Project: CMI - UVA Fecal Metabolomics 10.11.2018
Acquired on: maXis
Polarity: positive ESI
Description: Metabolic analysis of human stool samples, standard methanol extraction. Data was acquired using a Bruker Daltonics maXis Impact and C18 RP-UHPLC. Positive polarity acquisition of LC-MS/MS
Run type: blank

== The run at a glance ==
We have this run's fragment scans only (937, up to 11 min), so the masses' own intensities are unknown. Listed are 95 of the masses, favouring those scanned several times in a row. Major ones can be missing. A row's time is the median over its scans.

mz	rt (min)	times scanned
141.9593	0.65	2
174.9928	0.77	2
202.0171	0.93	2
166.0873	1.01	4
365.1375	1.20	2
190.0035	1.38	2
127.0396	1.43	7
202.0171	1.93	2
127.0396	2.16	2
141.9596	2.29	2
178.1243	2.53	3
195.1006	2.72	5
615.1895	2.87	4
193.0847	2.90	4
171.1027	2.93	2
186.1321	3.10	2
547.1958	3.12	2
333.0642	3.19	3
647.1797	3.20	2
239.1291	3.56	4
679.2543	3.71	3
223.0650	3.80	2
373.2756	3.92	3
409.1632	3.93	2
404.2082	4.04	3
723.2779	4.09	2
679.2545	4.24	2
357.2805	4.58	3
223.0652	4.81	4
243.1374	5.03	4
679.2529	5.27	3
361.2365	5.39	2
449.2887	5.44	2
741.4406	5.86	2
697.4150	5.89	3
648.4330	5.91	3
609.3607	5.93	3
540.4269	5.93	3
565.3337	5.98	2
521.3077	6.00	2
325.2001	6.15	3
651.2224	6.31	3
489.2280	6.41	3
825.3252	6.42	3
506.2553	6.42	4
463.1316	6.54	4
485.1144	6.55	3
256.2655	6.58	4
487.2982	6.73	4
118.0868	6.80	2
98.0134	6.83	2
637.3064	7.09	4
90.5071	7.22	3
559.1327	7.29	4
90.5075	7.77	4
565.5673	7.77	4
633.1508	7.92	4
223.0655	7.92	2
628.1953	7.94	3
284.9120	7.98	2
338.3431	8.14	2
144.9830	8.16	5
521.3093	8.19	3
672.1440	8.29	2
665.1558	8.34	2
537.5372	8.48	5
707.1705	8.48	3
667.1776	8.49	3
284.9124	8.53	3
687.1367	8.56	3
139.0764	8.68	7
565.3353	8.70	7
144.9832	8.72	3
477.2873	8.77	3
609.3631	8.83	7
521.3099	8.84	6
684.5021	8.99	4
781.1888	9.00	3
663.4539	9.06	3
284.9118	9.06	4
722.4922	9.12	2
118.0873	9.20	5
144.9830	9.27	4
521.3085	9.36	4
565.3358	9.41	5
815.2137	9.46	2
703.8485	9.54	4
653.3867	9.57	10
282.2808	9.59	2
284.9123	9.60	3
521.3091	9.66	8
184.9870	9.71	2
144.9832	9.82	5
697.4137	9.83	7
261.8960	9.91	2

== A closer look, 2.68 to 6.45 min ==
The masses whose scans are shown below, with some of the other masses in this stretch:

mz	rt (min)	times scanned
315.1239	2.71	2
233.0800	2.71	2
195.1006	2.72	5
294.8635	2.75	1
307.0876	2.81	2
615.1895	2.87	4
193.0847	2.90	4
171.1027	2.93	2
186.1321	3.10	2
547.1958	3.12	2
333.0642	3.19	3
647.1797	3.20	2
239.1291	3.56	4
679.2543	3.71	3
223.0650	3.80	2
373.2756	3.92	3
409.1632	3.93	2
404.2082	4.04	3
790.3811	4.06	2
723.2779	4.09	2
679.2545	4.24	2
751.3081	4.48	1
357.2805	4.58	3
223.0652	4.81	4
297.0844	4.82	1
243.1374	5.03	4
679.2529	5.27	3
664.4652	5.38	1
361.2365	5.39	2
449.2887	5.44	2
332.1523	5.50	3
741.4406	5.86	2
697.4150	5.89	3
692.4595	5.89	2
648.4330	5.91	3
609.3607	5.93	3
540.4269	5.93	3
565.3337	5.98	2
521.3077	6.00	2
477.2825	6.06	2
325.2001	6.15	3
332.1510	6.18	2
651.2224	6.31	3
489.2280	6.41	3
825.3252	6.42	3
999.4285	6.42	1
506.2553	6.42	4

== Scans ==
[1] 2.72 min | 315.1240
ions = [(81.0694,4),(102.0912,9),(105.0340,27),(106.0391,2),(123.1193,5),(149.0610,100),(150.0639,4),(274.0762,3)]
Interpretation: Likely Diethylene glycol dibenzoate, O=C(OCCOCCOC(=O)c1ccccc1)c1ccccc1 (C18H18O5, [M+H]+). Confidence 0.82.
Structure candidates for C18H18O5 [M+H]+, most likely first: 0.82 Diethylene glycol dibenzoate, O=C(OCCOCCOC(=O)c1ccccc1)c1ccccc1; 0.18 something else
Annotated peaks: 149.0610 C9H9O2+ (piece *CCOC(=O)c1ccccc1); 105.0340 C7H5O+ benzoyl; 81.0694 C6H9+

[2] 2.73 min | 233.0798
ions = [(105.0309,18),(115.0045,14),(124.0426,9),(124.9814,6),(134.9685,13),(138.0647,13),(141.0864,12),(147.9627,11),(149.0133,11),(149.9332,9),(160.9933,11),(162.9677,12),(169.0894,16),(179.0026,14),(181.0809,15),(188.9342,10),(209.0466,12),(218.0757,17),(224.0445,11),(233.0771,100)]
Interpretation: Ion formula probably C11H14NaO4+. A better scan would help confirm this.

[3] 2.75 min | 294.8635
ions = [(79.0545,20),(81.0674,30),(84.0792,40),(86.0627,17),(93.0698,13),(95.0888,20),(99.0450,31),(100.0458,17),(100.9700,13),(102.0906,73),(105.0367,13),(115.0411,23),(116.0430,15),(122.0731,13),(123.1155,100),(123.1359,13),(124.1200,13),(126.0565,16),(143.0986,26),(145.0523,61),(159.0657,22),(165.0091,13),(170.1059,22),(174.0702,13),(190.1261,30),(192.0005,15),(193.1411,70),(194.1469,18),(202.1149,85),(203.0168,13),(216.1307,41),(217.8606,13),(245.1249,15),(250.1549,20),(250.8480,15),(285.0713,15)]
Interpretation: Fragments with one fitting formula: 93.0698 C7H9+, 79.0545 C6H7+. Formula: undetermined. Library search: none.

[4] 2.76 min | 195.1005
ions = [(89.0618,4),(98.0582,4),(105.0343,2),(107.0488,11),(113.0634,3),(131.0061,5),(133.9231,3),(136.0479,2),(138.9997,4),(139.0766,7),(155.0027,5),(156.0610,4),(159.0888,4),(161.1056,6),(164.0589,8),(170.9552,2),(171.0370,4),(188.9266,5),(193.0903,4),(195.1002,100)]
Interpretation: Ion formula probably C9H16NaO3+. A better scan would help confirm this.

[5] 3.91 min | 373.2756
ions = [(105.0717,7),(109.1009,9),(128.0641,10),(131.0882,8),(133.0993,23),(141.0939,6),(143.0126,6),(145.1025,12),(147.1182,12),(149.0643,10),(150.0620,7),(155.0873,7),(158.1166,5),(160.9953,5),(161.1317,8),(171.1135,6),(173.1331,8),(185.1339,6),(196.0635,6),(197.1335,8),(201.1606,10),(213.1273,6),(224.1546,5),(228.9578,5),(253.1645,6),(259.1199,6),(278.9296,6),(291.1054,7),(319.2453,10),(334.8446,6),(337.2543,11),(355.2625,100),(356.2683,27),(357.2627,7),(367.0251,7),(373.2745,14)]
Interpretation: Ion formula C24H37O3+; adduct and structure open. Confidence 0.98. Likely class: Steroids and steroid derivatives.
Annotated peaks: 373.2745 precursor; 355.2625 C24H35O2+ loss of H2O; 337.2543 C24H33O+ loss of 2 H2O; 213.1273 C15H17O+; 197.1335 C15H17+; 185.1339 C14H17+; 173.1331 C13H17+; 161.1317 C12H17+; 147.1182 C11H15+; 145.1025 C11H13+; 109.1009 C8H13+

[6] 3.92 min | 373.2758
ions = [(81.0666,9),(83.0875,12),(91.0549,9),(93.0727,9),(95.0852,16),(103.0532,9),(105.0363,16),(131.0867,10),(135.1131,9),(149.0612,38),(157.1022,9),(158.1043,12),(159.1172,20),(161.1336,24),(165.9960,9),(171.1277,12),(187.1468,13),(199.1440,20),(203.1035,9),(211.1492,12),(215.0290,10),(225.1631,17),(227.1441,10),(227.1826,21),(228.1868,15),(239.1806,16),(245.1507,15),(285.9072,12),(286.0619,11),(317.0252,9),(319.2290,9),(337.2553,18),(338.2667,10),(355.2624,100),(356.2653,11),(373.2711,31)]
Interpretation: Ion formula C24H37O3+; adduct and structure open. Confidence 0.97. Likely class: Steroids and steroid derivatives.
Annotated peaks: 373.2711 precursor; 355.2624 C24H35O2+ loss of H2O; 337.2553 C24H33O+ loss of 2 H2O; 319.2290 C20H31O3+ loss of C4H6; 239.1806 C18H23+; 228.1868 C17H24+•; 227.1441 C16H19O+; 225.1631 C17H21+; 211.1492 C16H19+; 161.1336 C12H17+; 159.1172 C12H15+; 157.1022 C12H13+; 149.0612 C9H9O2+; 131.0867 C10H11+; 103.0532 C8H7+; 95.0852 C7H11+; 91.0549 C7H7+

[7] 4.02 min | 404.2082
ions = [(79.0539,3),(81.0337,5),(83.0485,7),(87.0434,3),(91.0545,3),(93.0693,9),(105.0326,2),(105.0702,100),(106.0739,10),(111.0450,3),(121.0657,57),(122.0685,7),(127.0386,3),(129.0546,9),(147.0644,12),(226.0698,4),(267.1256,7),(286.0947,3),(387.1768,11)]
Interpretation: Ion C22H30NO6+, likely [M+NH4]+ of C22H26O6; structure open. Confidence 0.93.
Structure candidates for C22H26O6 [M+NH4]+, most likely first: 0.47 Cc1ccc(C2OC3COC(c4ccc(C)cc4)OC3C(C(O)CO)O2)cc1; 0.09 Cc1ccc(C2OCC(C(O)C(O)C3COC(c4ccc(C)cc4)O3)O2)cc1; 0.04 Cc1ccccc1C1OC2COC(c3ccccc3C)OC2C(C(O)CO)O1; 0.03 Cc1ccc(C2OCC(C3OC(c4ccc(C)cc4)OC3C(O)CO)O2)cc1; 0.37 something else
Annotated peaks: 147.0644 C6H11O4+; 129.0546 C6H9O3+; 121.0657 C8H9O+; 105.0702 C8H9+; 93.0693 C7H9+; 83.0485 C5H7O+; 81.0337 C5H5O+

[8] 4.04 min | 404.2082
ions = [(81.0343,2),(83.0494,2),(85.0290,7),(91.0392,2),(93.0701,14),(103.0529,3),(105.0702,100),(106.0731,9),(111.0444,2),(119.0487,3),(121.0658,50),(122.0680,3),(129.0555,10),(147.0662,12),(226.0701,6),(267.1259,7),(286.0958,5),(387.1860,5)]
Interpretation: Ion C22H30NO6+, likely [M+NH4]+ of C22H26O6; structure open. Confidence 0.95.
Structure candidates for C22H26O6 [M+NH4]+, most likely first: 0.47 Cc1ccc(C2OC3COC(c4ccc(C)cc4)OC3C(C(O)CO)O2)cc1; 0.09 Cc1ccc(C2OCC(C(O)C(O)C3COC(c4ccc(C)cc4)O3)O2)cc1; 0.04 Cc1ccccc1C1OC2COC(c3ccccc3C)OC2C(C(O)CO)O1; 0.03 Cc1ccc(C2OCC(C3OC(c4ccc(C)cc4)OC3C(O)CO)O2)cc1; 0.37 something else
Annotated peaks: 226.0701 C10H12NO5+; 147.0662 C6H11O4+; 129.0555 C6H9O3+; 121.0658 C8H9O+; 105.0702 C8H9+; 93.0701 C7H9+; 85.0290 C4H5O2+

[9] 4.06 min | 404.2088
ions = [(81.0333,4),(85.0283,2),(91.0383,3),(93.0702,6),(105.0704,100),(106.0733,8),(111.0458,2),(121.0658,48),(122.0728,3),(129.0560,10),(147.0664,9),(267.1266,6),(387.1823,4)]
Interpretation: Ion C22H30NO6+, likely [M+NH4]+ of C22H26O6; structure open. Confidence 0.96.
Structure candidates for C22H26O6 [M+NH4]+, most likely first: 0.47 Cc1ccc(C2OC3COC(c4ccc(C)cc4)OC3C(C(O)CO)O2)cc1; 0.09 Cc1ccc(C2OCC(C(O)C(O)C3COC(c4ccc(C)cc4)O3)O2)cc1; 0.04 Cc1ccccc1C1OC2COC(c3ccccc3C)OC2C(C(O)CO)O1; 0.03 Cc1ccc(C2OCC(C3OC(c4ccc(C)cc4)OC3C(O)CO)O2)cc1; 0.37 something else
Annotated peaks: 387.1823 C22H27O6+ loss of NH3; 147.0664 C6H11O4+; 129.0560 C6H9O3+; 121.0658 C8H9O+; 105.0704 C8H9+; 93.0702 C7H9+; 81.0333 C5H5O+

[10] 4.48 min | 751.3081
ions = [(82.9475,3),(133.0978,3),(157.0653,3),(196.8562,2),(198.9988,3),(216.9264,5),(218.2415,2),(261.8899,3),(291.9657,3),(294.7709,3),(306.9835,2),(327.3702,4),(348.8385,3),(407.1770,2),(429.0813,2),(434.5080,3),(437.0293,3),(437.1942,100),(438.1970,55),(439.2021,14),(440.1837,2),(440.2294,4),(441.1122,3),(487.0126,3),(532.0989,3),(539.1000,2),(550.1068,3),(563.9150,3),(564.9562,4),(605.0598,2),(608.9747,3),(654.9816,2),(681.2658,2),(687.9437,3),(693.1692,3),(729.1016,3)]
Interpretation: Candidate ion formulas, none certain: C40H51N2O8S2+ 0.18. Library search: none.

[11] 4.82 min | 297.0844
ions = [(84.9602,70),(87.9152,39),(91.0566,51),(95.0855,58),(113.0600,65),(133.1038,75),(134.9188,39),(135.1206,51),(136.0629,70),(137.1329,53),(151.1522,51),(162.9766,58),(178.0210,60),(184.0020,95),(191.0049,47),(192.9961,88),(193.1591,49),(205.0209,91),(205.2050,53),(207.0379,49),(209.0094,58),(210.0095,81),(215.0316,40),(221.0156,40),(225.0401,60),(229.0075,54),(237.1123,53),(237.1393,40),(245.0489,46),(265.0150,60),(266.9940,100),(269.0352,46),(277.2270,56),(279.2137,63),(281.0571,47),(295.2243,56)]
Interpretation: Fragments with one fitting formula: 95.0855 C7H11+. Formula: undetermined. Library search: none.

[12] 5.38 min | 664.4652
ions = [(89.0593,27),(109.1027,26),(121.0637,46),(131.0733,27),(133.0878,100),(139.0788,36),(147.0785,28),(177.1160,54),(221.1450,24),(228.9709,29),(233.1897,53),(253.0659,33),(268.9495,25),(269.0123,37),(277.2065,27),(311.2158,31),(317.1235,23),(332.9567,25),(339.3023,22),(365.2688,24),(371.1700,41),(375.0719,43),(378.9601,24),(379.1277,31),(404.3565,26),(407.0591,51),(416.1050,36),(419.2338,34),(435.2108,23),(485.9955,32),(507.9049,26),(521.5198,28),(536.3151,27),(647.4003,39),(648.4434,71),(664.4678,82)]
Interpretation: Fragments with one fitting formula: 89.0593 C4H9O2+. Formula: undetermined. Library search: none.

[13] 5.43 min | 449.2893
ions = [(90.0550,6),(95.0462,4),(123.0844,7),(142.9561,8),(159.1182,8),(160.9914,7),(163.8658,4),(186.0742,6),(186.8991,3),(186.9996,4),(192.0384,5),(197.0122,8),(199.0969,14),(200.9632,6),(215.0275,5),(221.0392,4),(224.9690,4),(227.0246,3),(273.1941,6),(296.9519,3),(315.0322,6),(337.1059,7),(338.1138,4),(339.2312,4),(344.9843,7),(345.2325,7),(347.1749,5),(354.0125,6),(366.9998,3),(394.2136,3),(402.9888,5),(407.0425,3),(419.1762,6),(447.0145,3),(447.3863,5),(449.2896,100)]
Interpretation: Fragments with one fitting formula: 159.1182 C12H15+, 90.0550 C3H8NO2+. Formula: undetermined. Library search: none.

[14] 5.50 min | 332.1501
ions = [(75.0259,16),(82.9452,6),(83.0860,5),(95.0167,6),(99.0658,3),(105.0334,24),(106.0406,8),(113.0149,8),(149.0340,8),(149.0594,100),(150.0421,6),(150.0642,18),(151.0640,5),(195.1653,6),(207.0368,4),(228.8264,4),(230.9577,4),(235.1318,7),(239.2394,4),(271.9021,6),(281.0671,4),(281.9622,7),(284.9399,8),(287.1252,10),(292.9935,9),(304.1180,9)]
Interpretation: Ion formula C18H22NO5+; adduct and structure open. Confidence 0.96.
Annotated peaks: 304.1180 C16H18NO5+ loss of C2H4; 235.1318 C14H19O3+ loss of C4H3NO2; 149.0594 C9H9O2+; 105.0334 C7H5O+; 83.0860 C6H11+

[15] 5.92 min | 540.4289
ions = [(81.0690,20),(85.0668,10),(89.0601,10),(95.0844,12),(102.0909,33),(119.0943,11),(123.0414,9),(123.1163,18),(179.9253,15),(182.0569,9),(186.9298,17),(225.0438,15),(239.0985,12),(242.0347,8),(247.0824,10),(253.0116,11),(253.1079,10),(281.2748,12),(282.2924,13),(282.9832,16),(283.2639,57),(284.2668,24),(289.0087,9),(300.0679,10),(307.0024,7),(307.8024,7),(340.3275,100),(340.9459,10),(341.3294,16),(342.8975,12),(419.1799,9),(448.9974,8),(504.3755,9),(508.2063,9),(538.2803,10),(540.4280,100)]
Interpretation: Ion formula probably C31H58NO6+. A better scan would help confirm this.

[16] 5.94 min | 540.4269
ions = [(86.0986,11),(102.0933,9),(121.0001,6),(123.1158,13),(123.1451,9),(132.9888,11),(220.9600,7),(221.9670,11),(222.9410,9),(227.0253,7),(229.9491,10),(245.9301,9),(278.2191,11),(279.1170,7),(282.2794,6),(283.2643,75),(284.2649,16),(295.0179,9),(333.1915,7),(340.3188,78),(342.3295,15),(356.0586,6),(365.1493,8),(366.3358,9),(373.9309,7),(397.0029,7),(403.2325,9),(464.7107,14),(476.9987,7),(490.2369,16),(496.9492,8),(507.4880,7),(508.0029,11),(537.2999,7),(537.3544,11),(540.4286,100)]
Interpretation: Ion formula probably C31H58NO6+.

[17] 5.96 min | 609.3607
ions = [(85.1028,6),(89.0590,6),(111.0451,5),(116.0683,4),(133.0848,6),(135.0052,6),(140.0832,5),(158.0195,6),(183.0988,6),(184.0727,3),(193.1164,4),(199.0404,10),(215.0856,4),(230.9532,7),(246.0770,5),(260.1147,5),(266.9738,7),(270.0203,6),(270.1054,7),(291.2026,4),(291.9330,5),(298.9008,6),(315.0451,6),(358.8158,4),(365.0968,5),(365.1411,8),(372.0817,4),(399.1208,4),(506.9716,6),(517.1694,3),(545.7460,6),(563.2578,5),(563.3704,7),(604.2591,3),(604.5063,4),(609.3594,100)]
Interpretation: Fragments with one fitting formula: 111.0451 C6H7O2+, 89.0590 C4H9O2+. Formula: undetermined. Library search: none.

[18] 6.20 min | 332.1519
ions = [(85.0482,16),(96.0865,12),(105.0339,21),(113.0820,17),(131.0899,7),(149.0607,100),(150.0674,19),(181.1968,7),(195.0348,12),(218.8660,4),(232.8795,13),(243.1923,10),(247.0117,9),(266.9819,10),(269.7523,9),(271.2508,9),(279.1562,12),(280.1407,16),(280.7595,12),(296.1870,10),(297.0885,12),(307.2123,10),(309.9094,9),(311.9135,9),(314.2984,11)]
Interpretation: Ion formula probably C18H22NO5+. A better scan would help confirm this. Confidence 0.85.
Annotated peaks: 150.0674 C9H10O2+•; 149.0607 C9H9O2+; 105.0339 C7H5O+

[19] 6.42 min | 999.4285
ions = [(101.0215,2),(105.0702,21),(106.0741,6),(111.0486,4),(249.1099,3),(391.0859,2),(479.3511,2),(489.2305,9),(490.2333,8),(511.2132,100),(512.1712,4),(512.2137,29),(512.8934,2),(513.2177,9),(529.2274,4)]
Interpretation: Ion C60H64NaO12+, likely [2M+Na]+ of C30H32O6; structure open. This ion alone may not settle the call. Confidence 0.75.
Annotated peaks: 105.0702 C8H9+

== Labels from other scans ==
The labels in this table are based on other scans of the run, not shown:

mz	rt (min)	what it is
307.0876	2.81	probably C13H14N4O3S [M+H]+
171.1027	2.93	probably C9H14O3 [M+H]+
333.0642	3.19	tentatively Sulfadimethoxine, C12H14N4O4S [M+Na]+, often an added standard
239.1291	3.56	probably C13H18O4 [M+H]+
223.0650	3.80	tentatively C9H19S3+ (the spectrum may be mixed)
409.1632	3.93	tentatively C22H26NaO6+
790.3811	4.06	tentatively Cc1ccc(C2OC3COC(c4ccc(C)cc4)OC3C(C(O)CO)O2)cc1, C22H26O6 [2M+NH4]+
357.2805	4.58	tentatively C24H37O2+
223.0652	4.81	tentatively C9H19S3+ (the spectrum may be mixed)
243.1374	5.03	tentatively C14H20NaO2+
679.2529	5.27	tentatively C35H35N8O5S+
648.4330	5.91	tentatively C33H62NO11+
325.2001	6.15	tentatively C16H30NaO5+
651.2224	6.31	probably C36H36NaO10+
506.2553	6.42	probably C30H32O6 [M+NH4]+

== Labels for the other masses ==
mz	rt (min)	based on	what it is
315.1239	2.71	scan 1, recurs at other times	likely Diethylene glycol dibenzoate, C18H18O5 [M+H]+, usually a lab contaminant (perhaps background, or a peak's tail)
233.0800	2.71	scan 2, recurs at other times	tentatively C11H14NaO4+ (perhaps background, or a peak's tail)
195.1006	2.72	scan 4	tentatively C9H16NaO3+
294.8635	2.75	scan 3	unknown
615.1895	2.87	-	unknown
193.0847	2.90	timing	probably [M+Na]+ of the molecule that gives 171.1027 (C9H14O3)
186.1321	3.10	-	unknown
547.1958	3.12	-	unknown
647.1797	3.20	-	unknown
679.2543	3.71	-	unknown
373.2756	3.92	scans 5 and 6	C24H37O3+
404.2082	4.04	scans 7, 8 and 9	probably C22H26O6 [M+NH4]+
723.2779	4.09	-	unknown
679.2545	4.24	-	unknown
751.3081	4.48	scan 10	unknown
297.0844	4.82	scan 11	unknown
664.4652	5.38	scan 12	unknown
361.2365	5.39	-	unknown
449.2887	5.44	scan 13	unknown
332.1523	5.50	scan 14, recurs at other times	C18H22NO5+ (perhaps background, or a peak's tail)
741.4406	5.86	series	probably an ethoxylated polymer, in a series 44.026 Da apart in neutral mass
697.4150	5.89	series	probably an ethoxylated polymer, in a series 44.026 Da apart in neutral mass
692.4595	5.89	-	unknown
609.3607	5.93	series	probably an ethoxylated polymer, in a series 44.026 Da apart in neutral mass
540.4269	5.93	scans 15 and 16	tentatively C31H58NO6+
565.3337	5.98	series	probably an ethoxylated polymer, in a series 44.026 Da apart in neutral mass
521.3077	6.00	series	probably an ethoxylated polymer, in a series 44.026 Da apart in neutral mass
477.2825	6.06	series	probably an ethoxylated polymer, in a series 44.026 Da apart in neutral mass
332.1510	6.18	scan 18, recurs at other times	tentatively C18H22NO5+ (perhaps background, or a peak's tail)
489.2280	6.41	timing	probably [M+H]+ of the molecule that gives 506.2553 (C30H32O6)
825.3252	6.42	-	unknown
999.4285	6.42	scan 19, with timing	probably [2M+Na]+ of the molecule that gives 506.2553 (C30H32O6)

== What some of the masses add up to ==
- At 2.93 min, 2 masses probably come from one molecule, C9H14O3: 171.1027 [M+H]+ and 193.0847 [M+Na]+.
- At 6.42 min, 3 masses probably come from one molecule, C30H32O6: 506.2553 [M+NH4]+, 489.2280 [M+H]+ and 999.4285 [2M+Na]+.